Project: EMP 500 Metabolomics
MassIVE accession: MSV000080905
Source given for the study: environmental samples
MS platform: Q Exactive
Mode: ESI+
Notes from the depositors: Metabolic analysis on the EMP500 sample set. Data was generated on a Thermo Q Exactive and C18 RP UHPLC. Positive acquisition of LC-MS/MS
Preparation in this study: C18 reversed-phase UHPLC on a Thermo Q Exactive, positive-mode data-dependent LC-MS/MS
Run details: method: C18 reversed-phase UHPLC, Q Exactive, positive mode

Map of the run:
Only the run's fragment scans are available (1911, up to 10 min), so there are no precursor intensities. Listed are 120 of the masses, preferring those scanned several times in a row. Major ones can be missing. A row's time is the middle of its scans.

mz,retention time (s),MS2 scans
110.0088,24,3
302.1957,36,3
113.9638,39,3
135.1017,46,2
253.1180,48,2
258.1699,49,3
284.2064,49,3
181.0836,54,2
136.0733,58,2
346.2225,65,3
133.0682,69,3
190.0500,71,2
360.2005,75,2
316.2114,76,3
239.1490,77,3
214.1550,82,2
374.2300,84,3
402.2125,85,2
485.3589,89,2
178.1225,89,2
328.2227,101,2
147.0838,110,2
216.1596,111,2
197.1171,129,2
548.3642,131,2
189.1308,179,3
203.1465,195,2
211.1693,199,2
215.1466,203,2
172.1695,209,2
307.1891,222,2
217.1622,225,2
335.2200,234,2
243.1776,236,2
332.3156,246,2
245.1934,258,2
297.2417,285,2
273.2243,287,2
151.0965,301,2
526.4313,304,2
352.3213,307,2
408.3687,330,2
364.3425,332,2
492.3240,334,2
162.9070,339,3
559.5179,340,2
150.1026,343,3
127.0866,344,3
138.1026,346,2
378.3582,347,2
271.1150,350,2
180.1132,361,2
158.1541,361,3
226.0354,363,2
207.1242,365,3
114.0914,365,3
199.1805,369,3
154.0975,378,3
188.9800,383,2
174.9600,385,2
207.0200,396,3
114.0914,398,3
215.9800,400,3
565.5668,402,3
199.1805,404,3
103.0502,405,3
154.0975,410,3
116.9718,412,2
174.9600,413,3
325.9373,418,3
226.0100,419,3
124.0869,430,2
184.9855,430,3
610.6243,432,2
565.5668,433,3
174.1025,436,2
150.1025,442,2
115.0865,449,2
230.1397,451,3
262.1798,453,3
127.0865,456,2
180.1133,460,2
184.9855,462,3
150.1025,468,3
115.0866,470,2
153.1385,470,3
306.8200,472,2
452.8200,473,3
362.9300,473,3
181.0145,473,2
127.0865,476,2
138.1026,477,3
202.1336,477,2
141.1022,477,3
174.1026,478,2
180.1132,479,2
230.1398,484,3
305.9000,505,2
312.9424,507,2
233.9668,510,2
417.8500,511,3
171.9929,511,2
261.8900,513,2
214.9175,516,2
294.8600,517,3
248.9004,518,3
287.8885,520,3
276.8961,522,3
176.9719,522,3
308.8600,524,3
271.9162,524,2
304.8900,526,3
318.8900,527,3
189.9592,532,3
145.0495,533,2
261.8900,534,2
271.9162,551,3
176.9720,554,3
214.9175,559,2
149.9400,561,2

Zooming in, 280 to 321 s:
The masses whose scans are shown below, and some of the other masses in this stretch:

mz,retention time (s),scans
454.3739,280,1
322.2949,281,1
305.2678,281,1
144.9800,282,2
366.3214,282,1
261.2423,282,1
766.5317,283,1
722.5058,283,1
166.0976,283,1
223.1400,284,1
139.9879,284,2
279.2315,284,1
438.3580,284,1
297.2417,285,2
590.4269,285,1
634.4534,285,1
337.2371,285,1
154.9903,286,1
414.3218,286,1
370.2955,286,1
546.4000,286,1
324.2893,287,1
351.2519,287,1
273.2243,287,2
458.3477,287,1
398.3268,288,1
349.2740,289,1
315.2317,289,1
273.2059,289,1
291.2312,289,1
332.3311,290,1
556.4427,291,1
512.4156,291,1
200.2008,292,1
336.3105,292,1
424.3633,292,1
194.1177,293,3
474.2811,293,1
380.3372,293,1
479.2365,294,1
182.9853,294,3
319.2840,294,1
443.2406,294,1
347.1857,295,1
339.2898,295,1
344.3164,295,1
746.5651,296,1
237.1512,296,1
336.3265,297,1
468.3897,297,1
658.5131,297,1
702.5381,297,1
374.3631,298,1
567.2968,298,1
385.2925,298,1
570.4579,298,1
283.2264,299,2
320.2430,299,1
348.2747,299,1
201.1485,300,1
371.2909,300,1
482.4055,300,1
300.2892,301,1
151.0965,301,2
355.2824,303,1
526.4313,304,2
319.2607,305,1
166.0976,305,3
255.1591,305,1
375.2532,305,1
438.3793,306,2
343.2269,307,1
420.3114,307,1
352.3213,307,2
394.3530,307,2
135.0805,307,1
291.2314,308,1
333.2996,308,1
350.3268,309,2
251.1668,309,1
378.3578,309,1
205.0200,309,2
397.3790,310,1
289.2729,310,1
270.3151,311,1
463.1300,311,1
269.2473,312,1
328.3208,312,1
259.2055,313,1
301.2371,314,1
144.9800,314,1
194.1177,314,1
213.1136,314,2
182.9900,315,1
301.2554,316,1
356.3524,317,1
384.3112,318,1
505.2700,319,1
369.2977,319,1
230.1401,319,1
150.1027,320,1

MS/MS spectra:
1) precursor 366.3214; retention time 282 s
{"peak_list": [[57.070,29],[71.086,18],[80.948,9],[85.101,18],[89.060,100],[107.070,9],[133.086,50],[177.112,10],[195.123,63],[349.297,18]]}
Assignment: Ion C19H44NO5+, likely [M+NH4]+ of C19H40O5; structure open. Class: Organooxygen compounds.
Peak assignments:
- 349.297 C19H41O5+ (NH3 lost)
- 195.123 C8H19O5+
- 107.070 C4H11O3+
- 85.101 C6H13+
- 71.086 C5H11+
- 57.070 C4H9+
Structure candidates for C19H40O5 [M+NH4]+, most likely first:
- 50% 2-[2-[2-(2-undecoxyethoxy)ethoxy]ethoxy]ethanol, CCCCCCCCCCCOCCOCCOCCOCCO
- 4% 2-[2-[2-[2-(9-methyldecoxy)ethoxy]ethoxy]ethoxy]ethanol, CC(C)CCCCCCCCOCCOCCOCCOCCO
- 46% other

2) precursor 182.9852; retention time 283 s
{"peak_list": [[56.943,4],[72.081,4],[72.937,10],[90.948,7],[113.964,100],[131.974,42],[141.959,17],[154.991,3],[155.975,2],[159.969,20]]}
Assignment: Likely inorganic or metal-containing ion.

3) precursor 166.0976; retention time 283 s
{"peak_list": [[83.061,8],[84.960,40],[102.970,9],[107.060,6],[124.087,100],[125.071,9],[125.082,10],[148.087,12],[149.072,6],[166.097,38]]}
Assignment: Ion C8H12N3O+, likely [M+H]+ of C8H11N3O; structure open.
Peak assignments:
- 166.097 C8H12N3O+ (precursor)
- 149.072 C8H9N2O+ (NH3 lost)
- 148.087 C8H10N3+ (H2O lost)
- 125.071 C6H9N2O+ (C2H3N lost)
- 124.087 C6H10N3+ (C2H2O lost)
- 107.060 C6H7N2+ (C2H5NO lost)
- 83.061 C4H7N2+ (C4H5NO lost)
Structure candidates for C8H11N3O [M+H]+, most likely first:
- 8% N-(2,4-diaminophenyl)acetamide, CC(=O)Nc1ccc(N)cc1N
- 5% CC(=O)Nc1cnc(C)nc1C (in silico)
- 3% N-(2,5-dimethylpyrimidin-4-yl)acetamide, CC(=O)Nc1nc(C)ncc1C (in silico)
- 84% other

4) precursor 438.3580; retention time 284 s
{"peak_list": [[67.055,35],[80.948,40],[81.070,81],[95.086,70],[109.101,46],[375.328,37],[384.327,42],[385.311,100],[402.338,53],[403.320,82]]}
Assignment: Ion formula C26H48NO4+; adduct and structure open.
Peak assignments:
- 403.320 C26H43O3+ (H2O + NH3 lost)
- 402.338 C26H44NO2+ (2 H2O lost)
- 385.311 C26H41O2+ (2 H2O + NH3 lost)
- 384.327 C26H42NO+ (3 H2O lost)
- 375.328 C25H43O2+ (CH5NO2 lost)
- 109.101 C8H13+
- 95.086 C7H11+
- 81.070 C6H9+
- 67.055 C5H7+

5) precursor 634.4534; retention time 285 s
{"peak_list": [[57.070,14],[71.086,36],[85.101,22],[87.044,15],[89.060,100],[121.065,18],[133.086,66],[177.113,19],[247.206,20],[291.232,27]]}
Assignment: Putatively Nonoxynol-9 (C33H60O10, [M+NH4]+): CCCCCCCCCc1ccc(OCCOCCOCCOCCOCCOCCOCCOCCOCCO)cc1 Stereochemistry is not determined. Compound class: Benzenoids > Phenol ethers.
Peak assignments:
- 291.232 C19H31O2+ (piece *CCOCCOc1ccc(CCCCCCCCC)cc1)
- 247.206 C17H27O+ (piece *CCOc1ccc(CCCCCCCCC)cc1)
- 177.113 C8H17O4+ (piece *CCOCCOCCOCCO)
- 133.086 C6H13O3+ (piece *CCOCCOCCO)
- 121.065 C8H9O+
- 89.060 C4H9O2+ (piece *CCOCCO)
- 87.044 C4H7O2+
- 85.101 C6H13+ (piece *CCCCCC)
- 71.086 C5H11+ (piece *CCCCC)
- 57.070 C4H9+ (piece *CCCC)

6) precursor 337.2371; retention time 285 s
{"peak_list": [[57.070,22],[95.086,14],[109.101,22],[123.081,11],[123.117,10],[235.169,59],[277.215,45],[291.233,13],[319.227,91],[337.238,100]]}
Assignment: Ion formula C20H33O4+; adduct and structure open.
Peak assignments:
- 337.238 C20H33O4+ (precursor)
- 319.227 C20H31O3+ (H2O lost)
- 291.233 C19H31O2+ (CH2O2 lost)
- 277.215 C18H29O2+ (C2H4O2 lost)
- 235.169 C15H23O2+
- 123.117 C9H15+
- 123.081 C8H11O+
- 109.101 C8H13+
- 95.086 C7H11+
- 57.070 C4H9+

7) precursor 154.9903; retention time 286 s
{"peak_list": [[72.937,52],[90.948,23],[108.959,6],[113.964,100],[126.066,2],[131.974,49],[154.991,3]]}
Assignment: Likely inorganic or metal-containing ion.

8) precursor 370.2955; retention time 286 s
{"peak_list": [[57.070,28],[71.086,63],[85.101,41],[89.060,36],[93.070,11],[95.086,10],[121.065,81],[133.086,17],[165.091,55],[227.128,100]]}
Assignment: Ion C21H40NO4+, likely [M+NH4]+ of C21H36O4; structure open. Class: Phenol ethers.
Peak assignments:
- 227.128 C12H19O4+
- 165.091 C10H13O2+
- 121.065 C8H9O+
- 95.086 C7H11+
- 93.070 C7H9+
- 85.101 C6H13+
- 71.086 C5H11+
- 57.070 C4H9+

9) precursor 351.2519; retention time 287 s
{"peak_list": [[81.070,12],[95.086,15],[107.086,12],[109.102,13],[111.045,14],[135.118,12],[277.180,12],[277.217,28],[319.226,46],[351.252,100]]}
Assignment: Ion formula C21H35O4+; adduct and structure open.
Peak assignments:
- 351.252 C21H35O4+ (precursor)
- 319.226 C20H31O3+ (CH4O lost)
- 277.217 C18H29O2+ (C3H6O2 lost)
- 277.180 C17H25O3+ (C4H10O lost)
- 135.118 C10H15+
- 111.045 C6H7O2+
- 109.102 C8H13+
- 107.086 C8H11+
- 95.086 C7H11+
- 81.070 C6H9+

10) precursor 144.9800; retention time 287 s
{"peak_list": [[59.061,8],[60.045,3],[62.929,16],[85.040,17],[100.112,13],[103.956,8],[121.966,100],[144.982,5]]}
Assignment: Not annotated.

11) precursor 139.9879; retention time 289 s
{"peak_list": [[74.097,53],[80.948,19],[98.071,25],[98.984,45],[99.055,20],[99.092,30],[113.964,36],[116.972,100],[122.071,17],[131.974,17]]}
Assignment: Likely inorganic or metal-containing ion. A better scan would help confirm this.

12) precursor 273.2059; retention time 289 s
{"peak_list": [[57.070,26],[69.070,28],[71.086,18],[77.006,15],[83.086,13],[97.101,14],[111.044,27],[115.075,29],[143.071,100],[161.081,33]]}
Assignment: Ion C15H29O4+, likely [M+H]+ of C15H28O4; structure open. Class: Fatty Acyls.
Peak assignments:
- 161.081 C7H13O4+
- 143.071 C7H11O3+
- 115.075 C6H11O2+
- 111.044 C6H7O2+
- 97.101 C7H13+
- 83.086 C6H11+
- 71.086 C5H11+
- 69.070 C5H9+
- 57.070 C4H9+

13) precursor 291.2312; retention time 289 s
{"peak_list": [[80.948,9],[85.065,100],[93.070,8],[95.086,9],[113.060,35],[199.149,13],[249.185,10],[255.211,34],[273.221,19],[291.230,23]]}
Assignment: Ion formula C19H31O2+; adduct and structure open.
Peak assignments:
- 291.230 C19H31O2+ (precursor)
- 273.221 C19H29O+ (H2O lost)
- 255.211 C19H27+ (2 H2O lost)
- 249.185 C16H25O2+ (C3H6 lost)
- 113.060 C6H9O2+
- 95.086 C7H11+
- 93.070 C7H9+
- 85.065 C5H9O+

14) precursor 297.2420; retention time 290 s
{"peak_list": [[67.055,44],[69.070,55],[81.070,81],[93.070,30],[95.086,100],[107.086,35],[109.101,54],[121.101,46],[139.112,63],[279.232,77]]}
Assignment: Likely the lipid FA 18:2;O (C18H32O3, [M+H]+).
Peak assignments:
- 279.232 C18H31O2+ (H2O lost)
- 139.112 C9H15O+
- 121.101 C9H13+
- 109.101 C8H13+
- 107.086 C8H11+
- 95.086 C7H11+
- 93.070 C7H9+
- 81.070 C6H9+
- 69.070 C5H9+
- 67.055 C5H7+

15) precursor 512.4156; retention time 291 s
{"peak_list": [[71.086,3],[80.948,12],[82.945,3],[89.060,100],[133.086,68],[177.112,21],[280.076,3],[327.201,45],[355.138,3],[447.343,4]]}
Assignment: Ion C26H58NO8+, likely [M+NH4]+ of C26H54O8; structure open. Class: Organooxygen compounds.
Peak assignments:
- 327.201 C14H31O8+
- 177.112 C8H17O4+
- 133.086 C6H13O3+
- 89.060 C4H9O2+

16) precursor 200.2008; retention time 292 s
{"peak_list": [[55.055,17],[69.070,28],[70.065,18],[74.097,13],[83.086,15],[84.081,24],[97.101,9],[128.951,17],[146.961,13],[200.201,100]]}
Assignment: Ion C12H26NO+, likely [M+H]+ of C12H25NO; structure open.
Peak assignments:
- 200.201 C12H26NO+ (precursor)
- 97.101 C7H13+
- 84.081 C5H10N+
- 83.086 C6H11+
- 74.097 C4H12N+
- 70.065 C4H8N+
- 69.070 C5H9+
- 55.055 C4H7+

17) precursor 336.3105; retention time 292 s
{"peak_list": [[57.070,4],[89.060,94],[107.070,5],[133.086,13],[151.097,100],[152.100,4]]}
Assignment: Likely Triethylene Glycol Monododecyl Ether, CCCCCCCCCCCCOCCOCCOCCO or a close isomer (C18H38O4, [M+NH4]+). Class: Organooxygen compounds.
Peak assignments:
- 151.097 C6H15O4+
- 107.070 C4H11O3+

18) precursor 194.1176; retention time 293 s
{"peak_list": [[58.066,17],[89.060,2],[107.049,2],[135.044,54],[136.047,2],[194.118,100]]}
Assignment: Ion C11H16NO2+, likely [M]+ of C11H16NO2; structure open.
Peak assignments:
- 194.118 C11H16NO2+ (precursor)
- 135.044 C8H7O2+ (C3H9N lost)
- 107.049 C7H7O+ (C4H9NO lost)
- 58.066 C3H8N+
Structure candidates for C11H16NO2 [M]+, most likely first:
- 57% (4-carboxyphenyl)methyl-trimethylazanium, C[N+](C)(C)Cc1ccc(C(=O)O)cc1
- 6% (3-carboxyphenyl)methyl-trimethylazanium, C[N+](C)(C)Cc1cccc(C(=O)O)c1
- 37% other

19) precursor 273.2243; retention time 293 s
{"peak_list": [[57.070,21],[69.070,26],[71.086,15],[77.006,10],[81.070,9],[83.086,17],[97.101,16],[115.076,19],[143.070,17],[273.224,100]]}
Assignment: Small ions: 97.101 C7H13+, 83.086 C6H11+, 71.086 C5H11+, 69.070 C5H9+, 57.070 C4H9+.

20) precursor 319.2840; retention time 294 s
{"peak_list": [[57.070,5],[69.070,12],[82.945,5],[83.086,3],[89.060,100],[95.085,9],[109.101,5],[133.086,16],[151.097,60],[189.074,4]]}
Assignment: Elutes with scan 17, and the two masses fit one molecule, C18H38O4, as [M+NH4]+ there and [M+H]+ here. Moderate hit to Triethylene Glycol Monododecyl Ether, CCCCCCCCCCCCOCCOCCOCCO; C18H38O4 as [M+H]+. The formula is firmer than the structure. Chain isomers are possible.
Peak assignments:
- 151.097 C6H15O4+
- 57.070 C4H9+

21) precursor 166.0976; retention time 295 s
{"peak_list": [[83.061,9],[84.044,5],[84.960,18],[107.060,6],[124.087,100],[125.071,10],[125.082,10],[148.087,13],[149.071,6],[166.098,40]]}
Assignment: Ion C8H12N3O+, likely [M+H]+ of C8H11N3O; structure open.
Peak assignments:
- 166.098 C8H12N3O+ (precursor)
- 149.071 C8H9N2O+ (NH3 lost)
- 148.087 C8H10N3+ (H2O lost)
- 125.071 C6H9N2O+ (C2H3N lost)
- 124.087 C6H10N3+ (C2H2O lost)
- 107.060 C6H7N2+ (C2H5NO lost)
- 84.044 C4H6NO+ (C4H6N2 lost)
- 83.061 C4H7N2+ (C4H5NO lost)
Structure candidates for C8H11N3O [M+H]+, most likely first:
- 8% N-(2,4-diaminophenyl)acetamide, CC(=O)Nc1ccc(N)cc1N
- 5% CC(=O)Nc1cnc(C)nc1C (in silico)
- 3% N-(2,5-dimethylpyrimidin-4-yl)acetamide, CC(=O)Nc1nc(C)ncc1C (in silico)
- 84% other

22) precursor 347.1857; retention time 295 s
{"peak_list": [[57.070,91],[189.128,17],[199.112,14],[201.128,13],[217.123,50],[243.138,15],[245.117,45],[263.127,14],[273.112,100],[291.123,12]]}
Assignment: Ion formula C20H27O5+; adduct and structure open.
Peak assignments:
- 291.123 C16H19O5+ (C4H8 lost)
- 273.112 C16H17O4+ (C4H10O lost)
- 263.127 C15H19O4+ (C5H8O lost)
- 245.117 C15H17O3+
- 243.138 C16H19O2+
- 217.123 C14H17O2+
- 201.128 C14H17O+
- 199.112 C14H15O+
- 189.128 C13H17O+
- 57.070 C4H9+

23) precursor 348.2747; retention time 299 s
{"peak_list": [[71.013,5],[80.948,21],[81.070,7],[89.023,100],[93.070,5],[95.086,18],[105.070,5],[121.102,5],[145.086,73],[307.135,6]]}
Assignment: Ion C18H38NO5+, likely [M+NH4]+ of C18H34O5; structure open.
Peak assignments:
- 145.086 C7H13O3+
- 121.102 C9H13+
- 105.070 C8H9+
- 95.086 C7H11+
- 93.070 C7H9+
- 89.023 C3H5O3+
- 81.070 C6H9+
- 71.013 C3H3O2+

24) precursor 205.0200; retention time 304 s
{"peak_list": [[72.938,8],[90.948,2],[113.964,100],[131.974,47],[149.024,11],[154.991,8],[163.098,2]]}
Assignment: Likely inorganic or metal-containing ion.

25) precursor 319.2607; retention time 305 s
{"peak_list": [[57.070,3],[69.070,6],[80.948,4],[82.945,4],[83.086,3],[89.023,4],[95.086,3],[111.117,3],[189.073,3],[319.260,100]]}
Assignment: Ion formula C19H36NaO2+; adduct and structure open. Another ion of the same compound would help confirm this.
Peak assignments:
- 319.260 C19H36NaO2+ (precursor)
- 111.117 C8H15+
- 95.086 C7H11+
- 83.086 C6H11+
- 69.070 C5H9+
- 57.070 C4H9+

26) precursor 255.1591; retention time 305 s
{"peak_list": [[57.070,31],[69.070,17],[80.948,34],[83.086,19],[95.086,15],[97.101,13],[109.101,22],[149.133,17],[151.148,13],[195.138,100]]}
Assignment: Tentative composition C14H23O4+.
Peak assignments:
- 195.138 C12H19O2+ (C2H4O2 lost)
- 151.148 C11H19+
- 149.133 C11H17+
- 109.101 C8H13+
- 97.101 C7H13+
- 95.086 C7H11+
- 83.086 C6H11+
- 69.070 C5H9+
- 57.070 C4H9+

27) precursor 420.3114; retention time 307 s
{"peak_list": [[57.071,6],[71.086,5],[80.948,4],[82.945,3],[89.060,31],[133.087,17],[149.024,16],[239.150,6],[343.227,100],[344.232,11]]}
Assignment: Ion C25H42NO4+, likely [M+NH4]+ of C25H38O4; structure open.
Peak assignments:
- 343.227 C22H31O3+
- 149.024 C8H5O3+
- 71.086 C5H11+
- 57.071 C4H9+

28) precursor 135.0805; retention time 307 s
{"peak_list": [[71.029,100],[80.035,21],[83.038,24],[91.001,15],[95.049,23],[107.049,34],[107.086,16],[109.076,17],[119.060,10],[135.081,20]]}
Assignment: Ion formula C9H11O+; adduct and structure open.

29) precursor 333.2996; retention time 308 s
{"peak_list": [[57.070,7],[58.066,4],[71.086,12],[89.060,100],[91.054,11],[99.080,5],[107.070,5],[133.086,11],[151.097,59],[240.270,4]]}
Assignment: Tentatively 2-[2-(2-tridecoxyethoxy)ethoxy]ethanol, CCCCCCCCCCCCCOCCOCCOCCO or a related isomer (C19H40O4, [M+H]+). Class: Organooxygen compounds.
Peak assignments:
- 151.097 C6H15O4+
- 107.070 C4H11O3+
- 99.080 C6H11O+
- 91.054 C7H7+
- 71.086 C5H11+
- 57.070 C4H9+

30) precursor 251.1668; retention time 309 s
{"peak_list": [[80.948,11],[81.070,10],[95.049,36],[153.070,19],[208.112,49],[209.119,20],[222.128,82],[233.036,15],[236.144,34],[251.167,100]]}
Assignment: Neutral losses: C3H6 to 209.119.

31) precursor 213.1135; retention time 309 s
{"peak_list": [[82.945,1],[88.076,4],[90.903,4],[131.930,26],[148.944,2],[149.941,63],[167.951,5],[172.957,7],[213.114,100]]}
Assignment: Likely inorganic or metal-containing ion.

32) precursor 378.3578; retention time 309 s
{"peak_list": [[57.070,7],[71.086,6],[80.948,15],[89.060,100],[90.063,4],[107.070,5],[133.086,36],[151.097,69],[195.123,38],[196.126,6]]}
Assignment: Tentative composition C21H48NO4+.
Peak assignments:
- 151.097 C6H15O4+
- 107.070 C4H11O3+
- 71.086 C5H11+
- 57.070 C4H9+
Structure candidates for C21H44O4 [M+NH4]+, most likely first:
- 47% 2-[2-(2-pentadecoxyethoxy)ethoxy]ethanol, CCCCCCCCCCCCCCCOCCOCCOCCO
- 53% other

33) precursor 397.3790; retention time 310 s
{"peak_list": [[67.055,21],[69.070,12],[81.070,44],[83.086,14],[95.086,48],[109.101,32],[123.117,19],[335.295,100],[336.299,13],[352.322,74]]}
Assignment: Neutral losses: C2H7N to 352.322. Small ions: 123.117 C9H15+, 109.101 C8H13+, 95.086 C7H11+, 83.086 C6H11+, 81.070 C6H9+, 69.070 C5H9+, 67.055 C5H7+. Candidate ion formulas, none certain: C24H49N2O2+, score 0.13.

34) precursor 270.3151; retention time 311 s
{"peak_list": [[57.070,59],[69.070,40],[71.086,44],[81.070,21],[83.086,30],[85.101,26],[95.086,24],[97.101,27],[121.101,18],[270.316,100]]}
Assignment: Ion formula C18H40N+; adduct and structure open.

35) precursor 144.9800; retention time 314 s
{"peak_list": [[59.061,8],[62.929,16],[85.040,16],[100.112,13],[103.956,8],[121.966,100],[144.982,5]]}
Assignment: Likely inorganic or metal-containing ion. A better scan would help confirm this.

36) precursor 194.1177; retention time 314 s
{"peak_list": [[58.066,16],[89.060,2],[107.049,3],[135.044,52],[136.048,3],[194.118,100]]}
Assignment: Ion C11H16NO2+, likely [M]+ of C11H16NO2; structure open.
Peak assignments:
- 194.118 C11H16NO2+ (precursor)
- 135.044 C8H7O2+ (C3H9N lost)
- 107.049 C7H7O+ (C4H9NO lost)
- 58.066 C3H8N+
Structure candidates for C11H16NO2 [M]+, most likely first:
- 57% (4-carboxyphenyl)methyl-trimethylazanium, C[N+](C)(C)Cc1ccc(C(=O)O)cc1
- 6% (3-carboxyphenyl)methyl-trimethylazanium, C[N+](C)(C)Cc1cccc(C(=O)O)c1
- 37% other

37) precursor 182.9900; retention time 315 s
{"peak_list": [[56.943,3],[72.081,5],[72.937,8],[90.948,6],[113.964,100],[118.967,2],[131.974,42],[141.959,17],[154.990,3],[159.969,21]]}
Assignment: Likely inorganic or metal-containing ion.

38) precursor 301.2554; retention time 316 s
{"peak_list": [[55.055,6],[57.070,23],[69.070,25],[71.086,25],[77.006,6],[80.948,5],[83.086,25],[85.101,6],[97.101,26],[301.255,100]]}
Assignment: Small ions: 97.101 C7H13+, 85.101 C6H13+, 83.086 C6H11+, 71.086 C5H11+, 69.070 C5H9+, 57.070 C4H9+, 55.055 C4H7+. Candidate ion formulas, none certain: C18H37OS+, score 0.18.

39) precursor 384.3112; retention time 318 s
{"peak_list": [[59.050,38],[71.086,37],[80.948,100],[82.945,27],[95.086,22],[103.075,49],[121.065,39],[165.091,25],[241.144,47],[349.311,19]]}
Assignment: Ion C22H42NO4+, likely [M+NH4]+ of C22H38O4; structure open.
Peak assignments:
- 241.144 C13H21O4+
- 165.091 C10H13O2+
- 121.065 C8H9O+
- 103.075 C5H11O2+
- 95.086 C7H11+
- 71.086 C5H11+
- 59.050 C3H7O+
Structure candidates for C22H38O4 [M+NH4]+, most likely first:
- 13% CCCCCCC(C)(C)c1ccc(OCCOCCOCCOC)cc1 (in silico)
- 87% other

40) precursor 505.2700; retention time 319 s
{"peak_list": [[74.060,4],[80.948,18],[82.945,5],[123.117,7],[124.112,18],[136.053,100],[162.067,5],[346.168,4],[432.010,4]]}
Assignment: Small ions: 124.112 C8H14N+, 123.117 C9H15+. Candidate ion formulas, none certain: C30H37N2O5+, score 0.09.

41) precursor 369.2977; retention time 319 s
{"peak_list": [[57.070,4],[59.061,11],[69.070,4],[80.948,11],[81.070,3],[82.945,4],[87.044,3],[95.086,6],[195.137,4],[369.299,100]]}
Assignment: Tentative composition C22H41O4+. A better scan would help confirm this.

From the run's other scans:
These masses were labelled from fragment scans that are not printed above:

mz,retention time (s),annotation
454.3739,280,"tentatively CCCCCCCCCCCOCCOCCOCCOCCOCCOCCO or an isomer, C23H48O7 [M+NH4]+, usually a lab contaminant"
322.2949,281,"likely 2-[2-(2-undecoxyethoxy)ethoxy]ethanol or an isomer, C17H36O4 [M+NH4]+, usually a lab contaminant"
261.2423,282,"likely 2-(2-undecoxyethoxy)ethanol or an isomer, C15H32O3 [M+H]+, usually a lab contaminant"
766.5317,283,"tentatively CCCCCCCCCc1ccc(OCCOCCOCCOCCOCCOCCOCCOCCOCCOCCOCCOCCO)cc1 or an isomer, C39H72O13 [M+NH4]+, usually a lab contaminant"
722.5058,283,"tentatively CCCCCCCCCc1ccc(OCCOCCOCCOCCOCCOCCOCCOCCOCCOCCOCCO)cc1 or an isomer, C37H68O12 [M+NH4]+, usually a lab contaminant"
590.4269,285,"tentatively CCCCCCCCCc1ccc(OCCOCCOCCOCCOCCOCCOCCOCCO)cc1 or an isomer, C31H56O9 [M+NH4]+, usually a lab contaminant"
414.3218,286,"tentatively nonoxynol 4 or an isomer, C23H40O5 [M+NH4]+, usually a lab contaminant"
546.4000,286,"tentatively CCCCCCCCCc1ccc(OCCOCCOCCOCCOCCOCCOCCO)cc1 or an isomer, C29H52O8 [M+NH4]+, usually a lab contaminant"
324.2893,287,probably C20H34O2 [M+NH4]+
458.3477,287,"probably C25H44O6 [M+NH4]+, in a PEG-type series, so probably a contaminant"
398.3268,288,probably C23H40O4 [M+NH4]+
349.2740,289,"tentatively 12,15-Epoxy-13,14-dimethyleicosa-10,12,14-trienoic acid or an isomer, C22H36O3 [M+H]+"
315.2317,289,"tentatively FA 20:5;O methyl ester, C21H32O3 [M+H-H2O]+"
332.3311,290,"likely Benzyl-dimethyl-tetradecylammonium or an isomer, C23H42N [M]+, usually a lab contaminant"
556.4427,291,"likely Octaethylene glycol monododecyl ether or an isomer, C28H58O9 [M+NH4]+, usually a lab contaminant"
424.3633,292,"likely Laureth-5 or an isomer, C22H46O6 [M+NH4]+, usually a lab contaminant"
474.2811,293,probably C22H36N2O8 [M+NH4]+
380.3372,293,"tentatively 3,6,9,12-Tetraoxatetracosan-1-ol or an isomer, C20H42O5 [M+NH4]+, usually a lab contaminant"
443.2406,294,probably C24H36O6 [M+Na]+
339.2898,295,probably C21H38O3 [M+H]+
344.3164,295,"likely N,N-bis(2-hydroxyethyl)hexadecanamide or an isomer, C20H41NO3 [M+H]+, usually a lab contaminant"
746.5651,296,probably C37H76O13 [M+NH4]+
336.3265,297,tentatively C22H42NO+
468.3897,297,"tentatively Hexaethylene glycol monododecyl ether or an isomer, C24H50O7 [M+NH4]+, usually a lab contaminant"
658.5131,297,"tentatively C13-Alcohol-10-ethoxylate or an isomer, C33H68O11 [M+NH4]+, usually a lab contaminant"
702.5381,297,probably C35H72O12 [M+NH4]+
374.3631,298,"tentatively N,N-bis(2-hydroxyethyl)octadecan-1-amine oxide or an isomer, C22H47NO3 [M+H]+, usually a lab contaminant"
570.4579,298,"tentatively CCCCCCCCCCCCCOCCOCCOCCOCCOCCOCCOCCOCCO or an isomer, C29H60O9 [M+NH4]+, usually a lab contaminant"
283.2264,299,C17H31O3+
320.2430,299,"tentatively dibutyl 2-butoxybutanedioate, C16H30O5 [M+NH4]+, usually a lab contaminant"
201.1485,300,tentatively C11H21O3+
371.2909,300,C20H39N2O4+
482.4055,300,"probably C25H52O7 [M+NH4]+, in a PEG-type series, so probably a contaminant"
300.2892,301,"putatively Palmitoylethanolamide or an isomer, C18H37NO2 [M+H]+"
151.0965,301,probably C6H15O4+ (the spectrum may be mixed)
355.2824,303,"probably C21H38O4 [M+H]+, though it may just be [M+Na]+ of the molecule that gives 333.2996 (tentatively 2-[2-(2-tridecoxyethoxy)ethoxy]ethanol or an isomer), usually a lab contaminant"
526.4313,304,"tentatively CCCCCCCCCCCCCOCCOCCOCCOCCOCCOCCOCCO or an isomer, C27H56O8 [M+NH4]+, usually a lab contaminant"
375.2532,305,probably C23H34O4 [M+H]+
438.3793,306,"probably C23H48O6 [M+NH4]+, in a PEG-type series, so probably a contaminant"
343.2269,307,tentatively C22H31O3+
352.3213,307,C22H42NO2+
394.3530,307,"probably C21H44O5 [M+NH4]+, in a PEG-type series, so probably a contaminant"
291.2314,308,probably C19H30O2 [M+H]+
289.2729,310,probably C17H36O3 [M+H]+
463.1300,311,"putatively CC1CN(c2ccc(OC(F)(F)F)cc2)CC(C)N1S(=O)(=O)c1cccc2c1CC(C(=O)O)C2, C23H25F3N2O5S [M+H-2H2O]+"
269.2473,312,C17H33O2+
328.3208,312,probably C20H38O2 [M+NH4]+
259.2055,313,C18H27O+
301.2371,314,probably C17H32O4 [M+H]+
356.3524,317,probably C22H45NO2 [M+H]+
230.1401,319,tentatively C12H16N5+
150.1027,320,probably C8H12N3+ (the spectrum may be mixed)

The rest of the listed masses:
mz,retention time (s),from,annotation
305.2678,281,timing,"probably [M+H]+ of the molecule that gives 322.2949 (likely 2-[2-(2-undecoxyethoxy)ethoxy]ethanol or an isomer), usually a lab contaminant"
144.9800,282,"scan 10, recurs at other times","unassigned (perhaps background, or a peak's tail)"
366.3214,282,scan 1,probably C19H40O5 [M+NH4]+
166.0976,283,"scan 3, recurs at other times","probably C8H11N3O [M+H]+ (perhaps background, or a peak's tail)"
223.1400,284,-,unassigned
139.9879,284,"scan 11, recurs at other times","probably an inorganic or metal-containing ion (perhaps background, or a peak's tail)"
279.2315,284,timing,probably [M+H-H2O]+ of the molecule that gives 297.2417 (likely FA 18:2;O)
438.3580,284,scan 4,C26H48NO4+
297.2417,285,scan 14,"likely FA 18:2;O, C18H32O3 [M+H]+"
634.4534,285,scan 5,"putatively Nonoxynol-9, C33H60O10 [M+NH4]+, usually a lab contaminant"
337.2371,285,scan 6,C20H33O4+
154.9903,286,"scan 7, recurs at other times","probably an inorganic or metal-containing ion (perhaps background, or a peak's tail)"
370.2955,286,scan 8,"probably C21H36O4 [M+NH4]+, in a PEG-type series, so probably a contaminant"
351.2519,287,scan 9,C21H35O4+
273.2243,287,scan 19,unassigned
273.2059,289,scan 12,probably C15H28O4 [M+H]+
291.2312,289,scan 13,C19H31O2+
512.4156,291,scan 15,"probably C26H54O8 [M+NH4]+, in a PEG-type series, so probably a contaminant"
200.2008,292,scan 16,probably C12H25NO [M+H]+
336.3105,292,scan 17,"likely Triethylene Glycol Monododecyl Ether or an isomer, C18H38O4 [M+NH4]+, usually a lab contaminant"
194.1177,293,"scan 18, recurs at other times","probably C11H16NO2 [M]+ (perhaps background, or a peak's tail)"
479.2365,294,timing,probably [M+Na]+ of the molecule that gives 474.2811 (C22H36N2O8)
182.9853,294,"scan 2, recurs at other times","probably an inorganic or metal-containing ion (perhaps background, or a peak's tail)"
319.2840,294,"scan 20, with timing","probably [M+H]+ of the molecule that gives 336.3105 (likely Triethylene Glycol Monododecyl Ether or an isomer), usually a lab contaminant"
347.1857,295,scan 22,C20H27O5+
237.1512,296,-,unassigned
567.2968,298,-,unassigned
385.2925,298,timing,"probably [M+Na]+ of the molecule that gives 380.3372 (tentatively 3,6,9,12-Tetraoxatetracosan-1-ol or an isomer), usually a lab contaminant"
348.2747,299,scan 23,probably C18H34O5 [M+NH4]+
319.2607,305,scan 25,probably C19H36NaO2+
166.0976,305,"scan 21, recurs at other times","probably C8H11N3O [M+H]+ (perhaps background, or a peak's tail)"
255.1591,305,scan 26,tentatively C14H23O4+
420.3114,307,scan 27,probably C25H38O4 [M+NH4]+
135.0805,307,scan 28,probably C9H11O+
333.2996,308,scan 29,"tentatively 2-[2-(2-tridecoxyethoxy)ethoxy]ethanol or an isomer, C19H40O4 [M+H]+, usually a lab contaminant"
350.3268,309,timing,"probably [M+NH4]+ of the molecule that gives 333.2996 (tentatively 2-[2-(2-tridecoxyethoxy)ethoxy]ethanol or an isomer), usually a lab contaminant"
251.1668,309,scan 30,unassigned
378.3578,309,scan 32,tentatively C21H48NO4+
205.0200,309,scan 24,probably an inorganic or metal-containing ion
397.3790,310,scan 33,unassigned
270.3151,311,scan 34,probably C18H40N+
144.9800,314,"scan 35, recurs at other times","probably an inorganic or metal-containing ion (perhaps background, or a peak's tail)"
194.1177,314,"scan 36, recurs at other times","probably C11H16NO2 [M]+ (perhaps background, or a peak's tail)"
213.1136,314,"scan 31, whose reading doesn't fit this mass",unassigned
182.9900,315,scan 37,probably an inorganic or metal-containing ion
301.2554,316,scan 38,unassigned
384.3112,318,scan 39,probably C22H38O4 [M+NH4]+
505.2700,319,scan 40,unassigned
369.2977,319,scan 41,tentatively C22H41O4+

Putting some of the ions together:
- At 281 s, 2 masses probably come from one molecule, likely 2-[2-(2-undecoxyethoxy)ethoxy]ethanol or an isomer (C17H36O4), usually a lab contaminant: 322.2949 [M+NH4]+ and 305.2678 [M+H]+.
- At 285 s, 2 masses probably come from one molecule, likely FA 18:2;O (C18H32O3): 297.2417 [M+H]+ and 279.2315 [M+H-H2O]+.
- At 292 s, 2 masses probably come from one molecule, likely Triethylene Glycol Monododecyl Ether or an isomer (C18H38O4), usually a lab contaminant: 336.3105 [M+NH4]+ and 319.2840 [M+H]+.
- At 293 s, 2 masses probably come from one molecule, C22H36N2O8: 474.2811 [M+NH4]+ and 479.2365 [M+Na]+.
- At 293 s, 2 masses probably come from one molecule, tentatively 3,6,9,12-Tetraoxatetracosan-1-ol or an isomer (C20H42O5), usually a lab contaminant: 380.3372 [M+NH4]+ and 385.2925 [M+Na]+.
- At 308 s, 2 masses probably come from one molecule, tentatively 2-[2-(2-tridecoxyethoxy)ethoxy]ethanol or an isomer (C19H40O4), usually a lab contaminant: 333.2996 [M+H]+ and 350.3268 [M+NH4]+.